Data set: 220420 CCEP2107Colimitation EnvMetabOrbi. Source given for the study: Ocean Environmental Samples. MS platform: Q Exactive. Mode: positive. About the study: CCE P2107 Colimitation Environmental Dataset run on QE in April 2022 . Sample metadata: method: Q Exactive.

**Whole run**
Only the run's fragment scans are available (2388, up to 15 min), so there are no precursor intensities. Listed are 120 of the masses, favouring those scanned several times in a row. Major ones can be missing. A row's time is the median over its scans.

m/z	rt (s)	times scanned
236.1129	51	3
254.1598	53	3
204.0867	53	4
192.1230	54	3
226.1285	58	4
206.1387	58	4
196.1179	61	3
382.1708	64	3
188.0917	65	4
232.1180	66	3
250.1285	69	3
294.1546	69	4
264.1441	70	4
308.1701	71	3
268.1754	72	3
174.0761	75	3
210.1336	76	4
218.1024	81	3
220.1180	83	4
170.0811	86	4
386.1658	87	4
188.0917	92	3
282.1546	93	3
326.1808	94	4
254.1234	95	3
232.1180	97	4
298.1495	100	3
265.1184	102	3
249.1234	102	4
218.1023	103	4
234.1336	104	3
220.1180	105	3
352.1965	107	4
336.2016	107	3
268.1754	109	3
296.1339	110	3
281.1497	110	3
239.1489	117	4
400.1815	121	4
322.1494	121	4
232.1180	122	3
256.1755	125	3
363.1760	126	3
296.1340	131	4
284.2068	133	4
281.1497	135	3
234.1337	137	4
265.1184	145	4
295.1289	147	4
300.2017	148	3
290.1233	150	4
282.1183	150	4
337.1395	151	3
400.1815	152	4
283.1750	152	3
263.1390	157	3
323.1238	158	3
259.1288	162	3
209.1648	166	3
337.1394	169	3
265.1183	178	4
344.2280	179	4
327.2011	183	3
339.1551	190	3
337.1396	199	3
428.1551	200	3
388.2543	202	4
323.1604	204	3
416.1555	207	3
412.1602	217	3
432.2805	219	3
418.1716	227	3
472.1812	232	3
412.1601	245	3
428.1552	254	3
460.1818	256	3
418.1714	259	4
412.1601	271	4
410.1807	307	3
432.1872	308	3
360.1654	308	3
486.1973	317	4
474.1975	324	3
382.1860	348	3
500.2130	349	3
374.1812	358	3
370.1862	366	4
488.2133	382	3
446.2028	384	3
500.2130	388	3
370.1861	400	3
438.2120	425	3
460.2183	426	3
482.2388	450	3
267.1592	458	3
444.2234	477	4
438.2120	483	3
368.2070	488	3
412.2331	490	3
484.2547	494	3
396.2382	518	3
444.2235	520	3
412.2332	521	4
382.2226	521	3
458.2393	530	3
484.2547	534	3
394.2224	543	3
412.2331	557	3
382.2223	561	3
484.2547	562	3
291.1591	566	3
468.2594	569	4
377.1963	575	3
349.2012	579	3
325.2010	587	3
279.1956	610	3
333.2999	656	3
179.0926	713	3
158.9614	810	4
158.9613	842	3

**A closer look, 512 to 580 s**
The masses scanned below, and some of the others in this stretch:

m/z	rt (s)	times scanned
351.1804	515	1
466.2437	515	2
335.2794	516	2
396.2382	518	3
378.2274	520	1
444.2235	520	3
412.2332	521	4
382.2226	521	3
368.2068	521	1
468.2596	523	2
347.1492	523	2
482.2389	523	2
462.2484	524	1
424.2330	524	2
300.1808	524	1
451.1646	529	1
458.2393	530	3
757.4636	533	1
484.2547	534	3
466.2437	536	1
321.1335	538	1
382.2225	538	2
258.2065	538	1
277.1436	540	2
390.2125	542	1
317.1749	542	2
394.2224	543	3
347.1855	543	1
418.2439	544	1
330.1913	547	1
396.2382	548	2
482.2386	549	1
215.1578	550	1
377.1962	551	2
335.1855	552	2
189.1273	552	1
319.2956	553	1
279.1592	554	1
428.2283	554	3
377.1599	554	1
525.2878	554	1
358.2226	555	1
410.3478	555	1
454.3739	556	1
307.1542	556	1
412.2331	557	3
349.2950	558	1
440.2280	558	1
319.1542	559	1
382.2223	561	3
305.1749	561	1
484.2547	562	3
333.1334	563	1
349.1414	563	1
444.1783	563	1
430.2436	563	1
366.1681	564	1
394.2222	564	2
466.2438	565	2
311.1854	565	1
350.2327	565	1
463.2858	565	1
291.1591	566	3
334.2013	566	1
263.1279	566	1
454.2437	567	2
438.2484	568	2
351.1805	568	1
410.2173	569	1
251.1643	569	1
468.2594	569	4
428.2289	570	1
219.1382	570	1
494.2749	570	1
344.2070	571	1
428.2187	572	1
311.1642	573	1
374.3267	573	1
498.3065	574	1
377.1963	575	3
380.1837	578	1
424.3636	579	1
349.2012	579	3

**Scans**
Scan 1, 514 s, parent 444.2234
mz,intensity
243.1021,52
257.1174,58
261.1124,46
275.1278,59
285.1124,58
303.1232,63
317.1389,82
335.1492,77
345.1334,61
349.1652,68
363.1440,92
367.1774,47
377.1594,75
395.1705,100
Ion formula C21H34NO9+; adduct and structure open. Confidence 0.99.
Peaks: 243.1021 = C15H15O3+; 317.1389 = C18H21O5+; 335.1492 = C18H23O6+; 345.1334 = C19H21O6+; 349.1652 = C19H25O6+; 363.1440 = C19H23O7+; 377.1594 = C20H25O7+; 395.1705 = C20H27O8+

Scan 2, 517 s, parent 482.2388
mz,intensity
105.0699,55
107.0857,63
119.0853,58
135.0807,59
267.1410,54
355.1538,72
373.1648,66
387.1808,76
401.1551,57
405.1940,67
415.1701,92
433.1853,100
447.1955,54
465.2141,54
Ion formula C24H36NO9+; adduct and structure open. Confidence 1.00.
Peaks: 105.0699 = C8H9+; 107.0857 = C8H11+; 119.0853 = C9H11+; 135.0807 = C9H11O+; 355.1538 = C21H23O5+; 373.1648 = C21H25O6+; 387.1808 = C22H27O6+; 433.1853 = C23H29O8+

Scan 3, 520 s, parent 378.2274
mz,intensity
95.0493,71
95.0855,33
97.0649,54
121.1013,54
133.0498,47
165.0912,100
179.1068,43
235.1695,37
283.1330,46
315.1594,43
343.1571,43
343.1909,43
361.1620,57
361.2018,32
Ion C21H32NO5+, likely [M+NH4]+ of C21H28O5; structure open. Confidence 0.90.
Peaks: 95.0493 = C6H7O+; 95.0855 = C7H11+; 97.0649 = C6H9O+; 121.1013 = C9H13+; 133.0498 = C5H9O4+; 165.0912 = C10H13O2+; 179.1068 = C11H15O2+ loss of C10H17NO3; 235.1695 = C15H23O2+ loss of C6H9NO3; 283.1330 = C18H19O3+; 315.1594 = C19H23O4+; 343.1909 = C21H27O4+ loss of H2O + NH3; 361.2018 = C21H29O5+ loss of NH3

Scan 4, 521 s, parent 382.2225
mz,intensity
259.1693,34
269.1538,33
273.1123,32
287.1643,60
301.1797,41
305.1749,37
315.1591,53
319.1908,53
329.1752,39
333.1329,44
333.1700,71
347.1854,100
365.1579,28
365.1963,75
Ion C20H32NO6+, likely [M+NH4]+ of C20H28O6; structure open. Confidence 0.96.
Peaks: 259.1693 = C17H23O2+ loss of C3H9NO4; 269.1538 = C18H21O2+; 287.1643 = C18H23O3+; 301.1797 = C19H25O3+; 305.1749 = C18H25O4+ loss of C2H7NO2; 315.1591 = C19H23O4+; 319.1908 = C19H27O4+ loss of CH5NO2; 329.1752 = C20H25O4+ loss of 2 H2O + NH3; 333.1700 = C19H25O5+; 347.1854 = C20H27O5+ loss of H2O + NH3; 365.1963 = C20H29O6+ loss of NH3

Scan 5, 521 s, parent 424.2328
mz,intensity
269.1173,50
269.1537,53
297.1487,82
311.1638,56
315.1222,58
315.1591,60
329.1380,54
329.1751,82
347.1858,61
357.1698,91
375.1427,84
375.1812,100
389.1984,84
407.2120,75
Ion C22H34NO7+, likely [M+NH4]+ of C22H30O7; structure open. Confidence 0.95.
Peaks: 297.1487 = C19H21O3+; 311.1638 = C20H23O3+; 315.1591 = C19H23O4+; 329.1380 = C19H21O5+; 329.1751 = C20H25O4+; 347.1858 = C20H27O5+ loss of C2H7NO2; 357.1698 = C21H25O5+; 375.1812 = C21H27O6+

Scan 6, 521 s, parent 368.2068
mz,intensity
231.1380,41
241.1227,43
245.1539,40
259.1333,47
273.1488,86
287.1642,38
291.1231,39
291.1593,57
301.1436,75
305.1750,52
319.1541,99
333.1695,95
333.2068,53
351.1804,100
Ion C19H30NO6+, likely [M+NH4]+ of C19H26O6; structure open. Confidence 0.97.
Peaks: 231.1380 = C15H19O2+ loss of C4H11NO4; 241.1227 = C16H17O2+; 245.1539 = C16H21O2+ loss of C3H9NO4; 259.1333 = C16H19O3+; 273.1488 = C17H21O3+; 287.1642 = C18H23O3+; 291.1231 = C16H19O5+; 291.1593 = C17H23O4+ loss of C2H7NO2; 301.1436 = C18H21O4+; 305.1750 = C18H25O4+ loss of CH5NO2; 319.1541 = C18H23O5+; 333.1695 = C19H25O5+ loss of H2O + NH3; 351.1804 = C19H27O6+ loss of NH3

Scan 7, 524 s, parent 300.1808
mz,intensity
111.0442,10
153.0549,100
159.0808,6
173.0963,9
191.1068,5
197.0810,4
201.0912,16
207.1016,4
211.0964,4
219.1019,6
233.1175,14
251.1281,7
Ion C15H26NO5+, likely [M+NH4]+ of C15H22O5; structure open. Confidence 0.98.
Peaks: 111.0442 = C6H7O2+ loss of C9H19NO3; 153.0549 = C8H9O3+ loss of C7H17NO2; 159.0808 = C11H11O+; 173.0963 = C12H13O+; 191.1068 = C12H15O2+; 201.0912 = C13H13O2+; 207.1016 = C12H15O3+; 219.1019 = C13H15O3+; 233.1175 = C14H17O3+; 251.1281 = C14H19O4+

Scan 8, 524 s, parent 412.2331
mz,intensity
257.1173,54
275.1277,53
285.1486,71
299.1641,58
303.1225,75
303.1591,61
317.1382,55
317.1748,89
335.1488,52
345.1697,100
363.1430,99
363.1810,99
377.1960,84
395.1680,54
Ion C21H34NO7+, likely [M+NH4]+ of C21H30O7; structure open. Confidence 0.98.
Peaks: 285.1486 = C18H21O3+; 299.1641 = C19H23O3+; 303.1591 = C18H23O4+; 317.1382 = C18H21O5+; 317.1748 = C19H25O4+; 335.1488 = C18H23O6+; 345.1697 = C20H25O5+; 363.1810 = C20H27O6+; 377.1960 = C21H29O6+ loss of H2O + NH3

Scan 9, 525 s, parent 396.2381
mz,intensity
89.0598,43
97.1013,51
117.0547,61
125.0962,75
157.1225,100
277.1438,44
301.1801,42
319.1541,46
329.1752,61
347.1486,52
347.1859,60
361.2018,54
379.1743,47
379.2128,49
Ion C21H34NO6+, likely [M+NH4]+ of C21H30O6; structure open. Confidence 0.96.
Peaks: 97.1013 = C7H13+; 117.0547 = C5H9O3+; 125.0962 = C8H13O+; 157.1225 = C9H17O2+; 277.1438 = C16H21O4+ loss of C5H13NO2; 301.1801 = C19H25O3+; 319.1541 = C18H23O5+; 329.1752 = C20H25O4+; 347.1859 = C20H27O5+; 361.2018 = C21H29O5+ loss of H2O + NH3; 379.2128 = C21H31O6+ loss of NH3

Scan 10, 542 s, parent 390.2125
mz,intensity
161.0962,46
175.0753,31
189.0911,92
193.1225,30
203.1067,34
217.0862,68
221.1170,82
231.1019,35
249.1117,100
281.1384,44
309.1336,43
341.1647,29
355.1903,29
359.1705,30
Ion formula probably C18H32NO8+. Confidence 0.62.
Peaks: 161.0962 = C11H13O+; 175.0753 = C11H11O2+; 189.0911 = C12H13O2+; 193.1225 = C12H17O2+ loss of C6H15NO6; 203.1067 = C13H15O2+; 281.1384 = C15H21O5+; 309.1336 = C16H21O6+; 359.1705 = C17H27O8+ loss of CH5N

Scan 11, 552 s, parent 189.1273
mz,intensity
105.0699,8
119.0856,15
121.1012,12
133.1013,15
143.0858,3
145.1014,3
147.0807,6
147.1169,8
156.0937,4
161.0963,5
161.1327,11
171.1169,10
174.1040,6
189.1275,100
Ion formula C13H17O+; adduct and structure open. Confidence 1.00.
Peaks: 105.0699 = C8H9+ loss of C5H8O; 119.0856 = C9H11+ loss of C4H6O; 121.1012 = C9H13+ loss of C4H4O; 133.1013 = C10H13+ loss of C3H4O; 143.0858 = C11H11+ loss of C2H6O; 145.1014 = C11H13+ loss of C2H4O; 147.0807 = C10H11O+ loss of C3H6; 147.1169 = C11H15+ loss of C2H2O; 156.0937 = C12H12+•; 161.0963 = C11H13O+ loss of C2H4; 161.1327 = C12H17+ loss of CO; 171.1169 = C13H15+ loss of H2O; 174.1040 = C12H14O+•; 189.1275 = C13H17O+ precursor

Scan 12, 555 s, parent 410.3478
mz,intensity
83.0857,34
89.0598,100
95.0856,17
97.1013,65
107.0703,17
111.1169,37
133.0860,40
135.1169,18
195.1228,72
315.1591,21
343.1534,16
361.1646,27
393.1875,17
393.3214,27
Ion formula probably C21H48NO6+. Confidence 0.57.
Peaks: 83.0857 = C6H11+; 95.0856 = C7H11+; 97.1013 = C7H13+; 107.0703 = C4H11O3+; 111.1169 = C8H15+; 135.1169 = C10H15+; 195.1228 = C8H19O5+; 393.3214 = C21H45O6+ loss of NH3

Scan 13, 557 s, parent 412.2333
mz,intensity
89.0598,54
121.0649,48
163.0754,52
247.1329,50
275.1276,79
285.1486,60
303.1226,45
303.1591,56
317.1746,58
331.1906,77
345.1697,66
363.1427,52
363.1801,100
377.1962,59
Ion C21H34NO7+, likely [M+NH4]+ of C21H30O7; structure open. Confidence 0.98.
Peaks: 89.0598 = C4H9O2+; 121.0649 = C8H9O+; 163.0754 = C10H11O2+; 247.1329 = C15H19O3+ loss of C6H15NO4; 285.1486 = C18H21O3+; 303.1591 = C18H23O4+; 317.1746 = C19H25O4+; 331.1906 = C20H27O4+; 345.1697 = C20H25O5+; 363.1801 = C20H27O6+; 377.1962 = C21H29O6+ loss of H2O + NH3

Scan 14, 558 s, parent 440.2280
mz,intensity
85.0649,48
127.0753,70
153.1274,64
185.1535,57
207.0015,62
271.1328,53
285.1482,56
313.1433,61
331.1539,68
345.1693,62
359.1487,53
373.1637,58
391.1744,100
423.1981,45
Ion formula C22H34NO8+; adduct and structure open. Confidence 1.00.
Peaks: 85.0649 = C5H9O+; 127.0753 = C7H11O2+; 153.1274 = C10H17O+; 185.1535 = C11H21O2+; 207.0015 = C5H5NO8+•; 313.1433 = C19H21O4+; 331.1539 = C19H23O5+; 345.1693 = C20H25O5+; 359.1487 = C20H23O6+; 373.1637 = C21H25O6+; 391.1744 = C21H27O7+

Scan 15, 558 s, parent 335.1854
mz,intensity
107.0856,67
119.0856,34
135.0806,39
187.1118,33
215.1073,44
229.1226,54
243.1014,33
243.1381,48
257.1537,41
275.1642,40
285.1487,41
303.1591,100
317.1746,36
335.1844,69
Ion formula C19H27O5+; adduct and structure open. Confidence 1.00.
Peaks: 107.0856 = C8H11+; 119.0856 = C9H11+; 135.0806 = C9H11O+; 187.1118 = C13H15O+ loss of C6H12O4; 215.1073 = C14H15O2+ loss of C5H12O3; 229.1226 = C15H17O2+ loss of C4H10O3; 243.1381 = C16H19O2+ loss of C3H8O3; 257.1537 = C17H21O2+ loss of C2H6O3; 275.1642 = C17H23O3+ loss of C2H4O2; 285.1487 = C18H21O3+; 303.1591 = C18H23O4+ loss of CH4O; 317.1746 = C19H25O4+ loss of H2O; 335.1844 = C19H27O5+ precursor

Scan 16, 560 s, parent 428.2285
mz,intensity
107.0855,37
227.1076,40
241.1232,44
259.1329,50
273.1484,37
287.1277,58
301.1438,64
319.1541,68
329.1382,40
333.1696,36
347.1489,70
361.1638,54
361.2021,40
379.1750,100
Ion C21H34NO8+, likely [M+NH4]+ of C21H30O8; structure open. Confidence 0.96.
Peaks: 107.0855 = C8H11+; 227.1076 = C15H15O2+; 301.1438 = C18H21O4+; 319.1541 = C18H23O5+; 329.1382 = C19H21O5+; 333.1696 = C19H25O5+; 347.1489 = C19H23O6+; 361.1638 = C20H25O6+; 379.1750 = C20H27O7+

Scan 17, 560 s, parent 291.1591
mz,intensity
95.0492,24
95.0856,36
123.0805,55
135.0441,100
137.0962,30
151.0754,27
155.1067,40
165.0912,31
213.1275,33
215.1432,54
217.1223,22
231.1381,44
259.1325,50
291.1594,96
Ion formula C17H23O4+; adduct and structure open. Confidence 1.00.
Peaks: 95.0492 = C6H7O+ loss of C11H16O3; 95.0856 = C7H11+ loss of C10H12O4; 123.0805 = C8H11O+ loss of C9H12O3; 135.0441 = C8H7O2+ loss of C9H16O2; 137.0962 = C9H13O+ loss of C8H10O3; 151.0754 = C9H11O2+ loss of C8H12O2; 155.1067 = C9H15O2+ loss of C8H8O2; 165.0912 = C10H13O2+ loss of C7H10O2; 213.1275 = C15H17O+ loss of C2H6O3; 215.1432 = C15H19O+ loss of C2H4O3; 217.1223 = C14H17O2+ loss of C3H6O2; 231.1381 = C15H19O2+ loss of C2H4O2; 259.1325 = C16H19O3+ loss of CH4O; 291.1594 = C17H23O4+ precursor

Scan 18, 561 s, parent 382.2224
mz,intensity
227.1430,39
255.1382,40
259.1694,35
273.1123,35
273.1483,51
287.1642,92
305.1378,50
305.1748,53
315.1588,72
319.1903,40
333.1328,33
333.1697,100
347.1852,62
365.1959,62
Ion C20H32NO6+, likely [M+NH4]+ of C20H28O6; structure open. Confidence 0.94.
Peaks: 255.1382 = C17H19O2+; 259.1694 = C17H23O2+ loss of C3H9NO4; 273.1483 = C17H21O3+; 287.1642 = C18H23O3+; 305.1378 = C17H21O5+; 305.1748 = C18H25O4+ loss of C2H7NO2; 315.1588 = C19H23O4+; 319.1903 = C19H27O4+ loss of CH5NO2; 333.1697 = C19H25O5+; 347.1852 = C20H27O5+ loss of H2O + NH3; 365.1959 = C20H29O6+ loss of NH3

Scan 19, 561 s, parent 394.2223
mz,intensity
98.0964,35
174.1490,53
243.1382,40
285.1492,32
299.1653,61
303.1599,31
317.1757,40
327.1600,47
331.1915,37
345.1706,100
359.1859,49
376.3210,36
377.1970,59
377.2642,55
Ion formula C21H32NO6+; adduct and structure open. Confidence 0.99.
Peaks: 174.1490 = C9H20NO2+; 243.1382 = C16H19O2+ loss of C5H13NO4; 285.1492 = C18H21O3+; 299.1653 = C19H23O3+; 303.1599 = C18H23O4+ loss of C3H9NO2; 317.1757 = C19H25O4+ loss of C2H7NO2; 327.1600 = C20H23O4+; 331.1915 = C20H27O4+ loss of CH5NO2; 345.1706 = C20H25O5+; 359.1859 = C21H27O5+ loss of H2O + NH3; 377.1970 = C21H29O6+ loss of NH3

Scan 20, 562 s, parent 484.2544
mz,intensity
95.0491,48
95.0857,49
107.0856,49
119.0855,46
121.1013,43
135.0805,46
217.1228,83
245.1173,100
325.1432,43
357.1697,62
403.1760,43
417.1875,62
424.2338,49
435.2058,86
Ion formula C24H38NO9+; adduct and structure open. Confidence 1.00.
Peaks: 95.0491 = C6H7O+; 95.0857 = C7H11+; 107.0856 = C8H11+; 119.0855 = C9H11+; 121.1013 = C9H13+; 135.0805 = C9H11O+; 217.1228 = C14H17O2+; 245.1173 = C15H17O3+; 357.1697 = C21H25O5+; 403.1760 = C22H27O7+; 424.2338 = C22H34NO7+ loss of C2H4O2

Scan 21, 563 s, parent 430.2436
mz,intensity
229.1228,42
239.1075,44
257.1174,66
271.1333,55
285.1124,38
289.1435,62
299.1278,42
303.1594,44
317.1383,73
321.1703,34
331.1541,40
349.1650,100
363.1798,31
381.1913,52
Ion C21H36NO8+, likely [M+NH4]+ of C21H32O8; structure open. Confidence 0.93.
Peaks: 229.1228 = C15H17O2+; 299.1278 = C18H19O4+; 303.1594 = C18H23O4+; 317.1383 = C18H21O5+; 321.1703 = C18H25O5+; 331.1541 = C19H23O5+; 349.1650 = C19H25O6+; 363.1798 = C20H27O6+; 381.1913 = C20H29O7+

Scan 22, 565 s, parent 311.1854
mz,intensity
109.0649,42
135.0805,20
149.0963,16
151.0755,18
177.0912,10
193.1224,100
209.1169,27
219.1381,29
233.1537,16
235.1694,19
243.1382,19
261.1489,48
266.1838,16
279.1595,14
Ion formula C17H27O5+; adduct and structure open. Confidence 1.00.
Peaks: 109.0649 = C7H9O+; 135.0805 = C9H11O+ loss of C8H16O4; 149.0963 = C10H13O+ loss of C7H14O4; 151.0755 = C9H11O2+ loss of C8H16O3; 177.0912 = C11H13O2+ loss of C6H14O3; 193.1224 = C12H17O2+ loss of C5H10O3; 209.1169 = C12H17O3+ loss of C5H10O2; 219.1381 = C14H19O2+ loss of C3H8O3; 233.1537 = C15H21O2+ loss of C2H6O3; 235.1694 = C15H23O2+ loss of C2H4O3; 243.1382 = C16H19O2+; 261.1489 = C16H21O3+; 279.1595 = C16H23O4+ loss of CH4O

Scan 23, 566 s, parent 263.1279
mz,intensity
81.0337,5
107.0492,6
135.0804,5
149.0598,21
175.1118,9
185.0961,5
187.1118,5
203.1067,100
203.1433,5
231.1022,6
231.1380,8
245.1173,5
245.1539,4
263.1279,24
Ion formula C15H19O4+; adduct and structure open. Confidence 1.00.
Peaks: 81.0337 = C5H5O+ loss of C10H14O3; 107.0492 = C7H7O+ loss of C8H12O3; 135.0804 = C9H11O+ loss of C6H8O3; 149.0598 = C9H9O2+ loss of C6H10O2; 175.1118 = C12H15O+ loss of C3H4O3; 185.0961 = C13H13O+ loss of C2H6O3; 187.1118 = C13H15O+ loss of C2H4O3; 203.1067 = C13H15O2+ loss of C2H4O2; 231.1022 = C14H15O3+ loss of CH4O; 245.1173 = C15H17O3+ loss of H2O; 263.1279 = C15H19O4+ precursor

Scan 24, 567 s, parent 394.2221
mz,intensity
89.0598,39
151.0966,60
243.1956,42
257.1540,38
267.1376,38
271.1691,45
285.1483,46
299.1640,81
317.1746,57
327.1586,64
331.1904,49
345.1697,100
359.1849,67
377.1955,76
Ion C21H32NO6+, likely [M+NH4]+ of C21H28O6; structure open. Confidence 0.95.
Peaks: 151.0966 = C6H15O4+; 243.1956 = C14H27O3+ loss of C7H5NO3; 257.1540 = C17H21O2+ loss of C4H11NO4; 267.1376 = C18H19O2+; 271.1691 = C18H23O2+ loss of C3H9NO4; 285.1483 = C18H21O3+; 299.1640 = C19H23O3+; 317.1746 = C19H25O4+ loss of C2H7NO2; 327.1586 = C20H23O4+; 331.1904 = C20H27O4+ loss of CH5NO2; 345.1697 = C20H25O5+; 359.1849 = C21H27O5+ loss of H2O + NH3; 377.1955 = C21H29O6+ loss of NH3

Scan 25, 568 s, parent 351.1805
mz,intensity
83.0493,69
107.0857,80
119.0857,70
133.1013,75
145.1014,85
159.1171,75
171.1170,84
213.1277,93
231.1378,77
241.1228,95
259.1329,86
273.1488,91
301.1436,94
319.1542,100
Ion formula C19H27O6+; adduct and structure open. Confidence 1.00.
Peaks: 83.0493 = C5H7O+; 107.0857 = C8H11+; 119.0857 = C9H11+; 133.1013 = C10H13+; 145.1014 = C11H13+; 159.1171 = C12H15+ loss of C7H12O6; 171.1170 = C13H15+ loss of C6H12O6; 213.1277 = C15H17O+ loss of C4H10O5; 231.1378 = C15H19O2+ loss of C4H8O4; 241.1228 = C16H17O2+; 259.1329 = C16H19O3+ loss of C3H8O3; 273.1488 = C17H21O3+ loss of C2H6O3; 301.1436 = C18H21O4+; 319.1542 = C18H23O5+ loss of CH4O

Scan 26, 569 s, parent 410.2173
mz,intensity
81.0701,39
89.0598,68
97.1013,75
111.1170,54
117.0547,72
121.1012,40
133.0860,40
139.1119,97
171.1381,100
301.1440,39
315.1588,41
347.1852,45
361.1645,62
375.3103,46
Ion C21H32NO7+, likely [M+NH4]+ of C21H28O7; structure open. Confidence 0.96.
Peaks: 81.0701 = C6H9+; 89.0598 = C4H9O2+; 97.1013 = C7H13+; 111.1170 = C8H15+; 117.0547 = C5H9O3+; 121.1012 = C9H13+; 133.0860 = C6H13O3+; 139.1119 = C9H15O+; 171.1381 = C10H19O2+; 301.1440 = C18H21O4+; 315.1588 = C19H23O4+; 347.1852 = C20H27O5+ loss of CH5NO2; 361.1645 = C20H25O6+

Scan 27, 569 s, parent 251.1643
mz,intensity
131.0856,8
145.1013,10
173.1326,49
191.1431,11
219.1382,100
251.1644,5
Ion C15H23O3+, likely [M+H]+ of C15H22O3; structure open. Confidence 0.96.
Peaks: 131.0856 = C10H11+ loss of C5H12O3; 145.1013 = C11H13+ loss of C4H10O3; 173.1326 = C13H17+ loss of C2H6O3; 191.1431 = C13H19O+ loss of C2H4O2; 219.1382 = C14H19O2+ loss of CH4O; 251.1644 = C15H23O3+ precursor
Candidates for C15H22O3 [M+H]+, with the chance of each: C=C1C2CCC(C)(C)C1CCC(=O)C2C(=O)OC, p=6%; 3-(2-adamantyl)-2-(methoxymethyl)prop-2-enoic acid, COCC(=CC1C2CC3CC(C2)CC1C3)C(=O)O, p=4%; something else, p=90%

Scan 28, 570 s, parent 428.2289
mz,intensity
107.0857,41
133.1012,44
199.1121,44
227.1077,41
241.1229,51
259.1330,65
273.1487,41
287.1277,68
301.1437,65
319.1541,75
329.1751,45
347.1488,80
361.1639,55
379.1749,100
Ion C21H34NO8+, likely [M+NH4]+ of C21H30O8; structure open. Confidence 0.96.
Peaks: 107.0857 = C8H11+; 133.1012 = C10H13+; 199.1121 = C14H15O+; 227.1077 = C15H15O2+; 301.1437 = C18H21O4+; 319.1541 = C18H23O5+; 329.1751 = C20H25O4+; 347.1488 = C19H23O6+; 361.1639 = C20H25O6+; 379.1749 = C20H27O7+

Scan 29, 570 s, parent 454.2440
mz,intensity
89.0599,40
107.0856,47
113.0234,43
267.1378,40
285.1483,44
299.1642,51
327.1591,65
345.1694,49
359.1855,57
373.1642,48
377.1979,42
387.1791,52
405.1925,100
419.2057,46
Ion C23H36NO8+, likely [M+NH4]+ of C23H32O8; structure open. Confidence 0.95.
Peaks: 89.0599 = C4H9O2+; 107.0856 = C8H11+; 113.0234 = C5H5O3+; 327.1591 = C20H23O4+; 345.1694 = C20H25O5+; 359.1855 = C21H27O5+; 373.1642 = C21H25O6+; 387.1791 = C22H27O6+; 405.1925 = C22H29O7+; 419.2057 = C23H31O7+ loss of H2O + NH3

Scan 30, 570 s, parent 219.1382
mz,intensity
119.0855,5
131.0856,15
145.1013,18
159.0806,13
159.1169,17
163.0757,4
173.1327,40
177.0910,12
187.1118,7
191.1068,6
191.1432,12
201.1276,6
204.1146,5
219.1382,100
Ion formula C14H19O2+; adduct and structure open. Confidence 1.00.
Peaks: 119.0855 = C9H11+ loss of C5H8O2; 131.0856 = C10H11+ loss of C4H8O2; 145.1013 = C11H13+ loss of C3H6O2; 159.0806 = C11H11O+ loss of C3H8O; 159.1169 = C12H15+ loss of C2H4O2; 163.0757 = C10H11O2+ loss of C4H8; 173.1327 = C13H17+ loss of CH2O2; 177.0910 = C11H13O2+ loss of C3H6; 187.1118 = C13H15O+ loss of CH4O; 191.1068 = C12H15O2+ loss of C2H4; 191.1432 = C13H19O+ loss of CO; 201.1276 = C14H17O+ loss of H2O; 204.1146 = C13H16O2+•; 219.1382 = C14H19O2+ precursor

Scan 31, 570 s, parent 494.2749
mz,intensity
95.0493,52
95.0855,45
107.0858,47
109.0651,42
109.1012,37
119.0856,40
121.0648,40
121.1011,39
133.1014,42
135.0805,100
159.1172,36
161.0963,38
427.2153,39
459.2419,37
Ion C26H40NO8+, likely [M+NH4]+ of C26H36O8; structure open. Confidence 0.92.
Peaks: 95.0493 = C6H7O+; 95.0855 = C7H11+; 107.0858 = C8H11+; 109.0651 = C7H9O+; 109.1012 = C8H13+; 119.0856 = C9H11+; 121.0648 = C8H9O+; 121.1011 = C9H13+; 133.1014 = C10H13+; 135.0805 = C9H11O+; 159.1172 = C12H15+; 161.0963 = C11H13O+

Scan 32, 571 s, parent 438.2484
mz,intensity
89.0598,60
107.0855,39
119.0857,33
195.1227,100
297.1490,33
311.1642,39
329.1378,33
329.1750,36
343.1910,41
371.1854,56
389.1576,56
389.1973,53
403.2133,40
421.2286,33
Ion C23H36NO7+, likely [M+NH4]+ of C23H32O7; structure open. Confidence 0.95.
Peaks: 89.0598 = C4H9O2+; 107.0855 = C8H11+; 119.0857 = C9H11+; 195.1227 = C8H19O5+; 311.1642 = C20H23O3+; 329.1750 = C20H25O4+; 343.1910 = C21H27O4+; 371.1854 = C22H27O5+; 389.1973 = C22H29O6+

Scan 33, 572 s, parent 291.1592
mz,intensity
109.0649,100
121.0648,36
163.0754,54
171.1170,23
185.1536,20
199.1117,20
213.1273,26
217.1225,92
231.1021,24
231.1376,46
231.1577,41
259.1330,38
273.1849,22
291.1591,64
Ion formula C17H23O4+; adduct and structure open. Confidence 1.00.
Peaks: 109.0649 = C7H9O+ loss of C10H14O3; 121.0648 = C8H9O+ loss of C9H14O3; 163.0754 = C10H11O2+ loss of C7H12O2; 171.1170 = C13H15+ loss of C4H8O4; 199.1117 = C14H15O+ loss of C3H8O3; 213.1273 = C15H17O+ loss of C2H6O3; 217.1225 = C14H17O2+ loss of C3H6O2; 231.1021 = C14H15O3+ loss of C3H8O; 231.1376 = C15H19O2+ loss of C2H4O2; 259.1330 = C16H19O3+ loss of CH4O; 291.1591 = C17H23O4+ precursor

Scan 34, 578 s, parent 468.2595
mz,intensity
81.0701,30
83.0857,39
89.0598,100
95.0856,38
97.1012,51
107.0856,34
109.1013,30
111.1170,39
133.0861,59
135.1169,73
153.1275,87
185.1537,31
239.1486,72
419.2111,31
Ion C24H38NO8+, likely [M+NH4]+ of C24H34O8; structure open. Confidence 0.92.
Peaks: 81.0701 = C6H9+; 83.0857 = C6H11+; 89.0598 = C4H9O2+; 95.0856 = C7H11+; 97.1012 = C7H13+; 107.0856 = C8H11+; 109.1013 = C8H13+; 111.1170 = C8H15+; 133.0861 = C6H13O3+; 135.1169 = C10H15+; 153.1275 = C10H17O+; 185.1537 = C11H21O2+; 239.1486 = C10H23O6+

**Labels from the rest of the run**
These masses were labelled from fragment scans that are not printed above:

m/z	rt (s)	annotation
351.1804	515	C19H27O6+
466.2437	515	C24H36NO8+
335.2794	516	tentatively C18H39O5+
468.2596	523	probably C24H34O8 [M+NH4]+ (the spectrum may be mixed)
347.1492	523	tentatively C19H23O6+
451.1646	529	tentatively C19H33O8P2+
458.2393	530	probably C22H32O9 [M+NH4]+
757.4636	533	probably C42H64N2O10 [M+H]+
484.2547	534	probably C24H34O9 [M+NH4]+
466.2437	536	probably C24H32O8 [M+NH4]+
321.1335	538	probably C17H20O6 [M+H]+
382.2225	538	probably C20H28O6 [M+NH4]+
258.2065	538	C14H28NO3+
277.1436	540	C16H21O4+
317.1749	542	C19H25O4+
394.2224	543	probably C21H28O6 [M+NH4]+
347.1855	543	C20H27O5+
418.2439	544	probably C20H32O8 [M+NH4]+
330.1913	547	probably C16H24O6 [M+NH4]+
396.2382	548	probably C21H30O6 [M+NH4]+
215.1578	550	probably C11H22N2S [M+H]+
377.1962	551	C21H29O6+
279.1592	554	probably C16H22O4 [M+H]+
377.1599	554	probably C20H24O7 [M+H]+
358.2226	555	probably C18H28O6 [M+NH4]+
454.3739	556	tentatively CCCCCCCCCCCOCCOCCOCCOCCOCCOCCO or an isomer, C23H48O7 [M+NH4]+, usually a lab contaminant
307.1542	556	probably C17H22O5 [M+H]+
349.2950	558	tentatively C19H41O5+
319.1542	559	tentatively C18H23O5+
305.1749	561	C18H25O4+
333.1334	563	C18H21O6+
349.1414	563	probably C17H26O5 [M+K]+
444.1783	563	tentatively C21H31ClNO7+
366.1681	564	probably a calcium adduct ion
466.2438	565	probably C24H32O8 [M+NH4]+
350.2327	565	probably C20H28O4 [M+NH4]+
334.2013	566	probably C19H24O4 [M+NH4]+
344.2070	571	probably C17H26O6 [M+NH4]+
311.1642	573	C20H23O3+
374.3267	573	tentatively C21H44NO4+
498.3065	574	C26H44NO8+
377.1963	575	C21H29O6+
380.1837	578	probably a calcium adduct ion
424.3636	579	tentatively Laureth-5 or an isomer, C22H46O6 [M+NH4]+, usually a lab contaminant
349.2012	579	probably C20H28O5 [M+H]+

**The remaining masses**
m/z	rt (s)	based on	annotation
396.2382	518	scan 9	probably C21H30O6 [M+NH4]+
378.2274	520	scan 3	probably C21H28O5 [M+NH4]+
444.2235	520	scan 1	C21H34NO9+
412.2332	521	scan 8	probably C21H30O7 [M+NH4]+
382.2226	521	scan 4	probably C20H28O6 [M+NH4]+
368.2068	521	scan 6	probably C19H26O6 [M+NH4]+
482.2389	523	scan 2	C24H36NO9+
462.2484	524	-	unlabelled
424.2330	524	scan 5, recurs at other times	probably C22H30O7 [M+NH4]+ (perhaps background, or a peak's tail)
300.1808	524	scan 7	probably C15H22O5 [M+NH4]+
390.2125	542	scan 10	tentatively C18H32NO8+
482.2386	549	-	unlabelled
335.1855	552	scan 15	C19H27O5+
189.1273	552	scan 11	C13H17O+
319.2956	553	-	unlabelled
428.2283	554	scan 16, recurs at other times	probably C21H30O8 [M+NH4]+ (perhaps background, or a peak's tail)
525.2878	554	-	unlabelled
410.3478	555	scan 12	tentatively C21H48NO6+
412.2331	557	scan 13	probably C21H30O7 [M+NH4]+
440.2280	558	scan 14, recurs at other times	C22H34NO8+ (perhaps background, or a peak's tail)
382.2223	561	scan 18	probably C20H28O6 [M+NH4]+
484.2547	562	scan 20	C24H38NO9+
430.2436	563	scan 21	probably C21H32O8 [M+NH4]+
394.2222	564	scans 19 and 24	probably C21H28O6 [M+NH4]+
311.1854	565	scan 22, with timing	probably [M+H]+ of the molecule that gives 349.1414 (C17H26O5)
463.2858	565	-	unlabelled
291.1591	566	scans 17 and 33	C17H23O4+
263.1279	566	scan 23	C15H19O4+
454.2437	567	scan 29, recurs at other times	probably C23H32O8 [M+NH4]+ (perhaps background, or a peak's tail)
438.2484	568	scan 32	probably C23H32O7 [M+NH4]+
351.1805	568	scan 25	C19H27O6+
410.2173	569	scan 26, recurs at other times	probably C21H28O7 [M+NH4]+ (perhaps background, or a peak's tail)
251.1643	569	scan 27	probably C15H22O3 [M+H]+
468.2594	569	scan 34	probably C24H34O8 [M+NH4]+
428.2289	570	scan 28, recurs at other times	probably C21H30O8 [M+NH4]+ (perhaps background, or a peak's tail)
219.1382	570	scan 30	C14H19O2+
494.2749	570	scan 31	probably C26H36O8 [M+NH4]+
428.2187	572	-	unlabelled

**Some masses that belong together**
- At 563 s, 2 masses probably come from one molecule, C17H26O5: 349.1414 [M+K]+ and 311.1854 [M+H]+.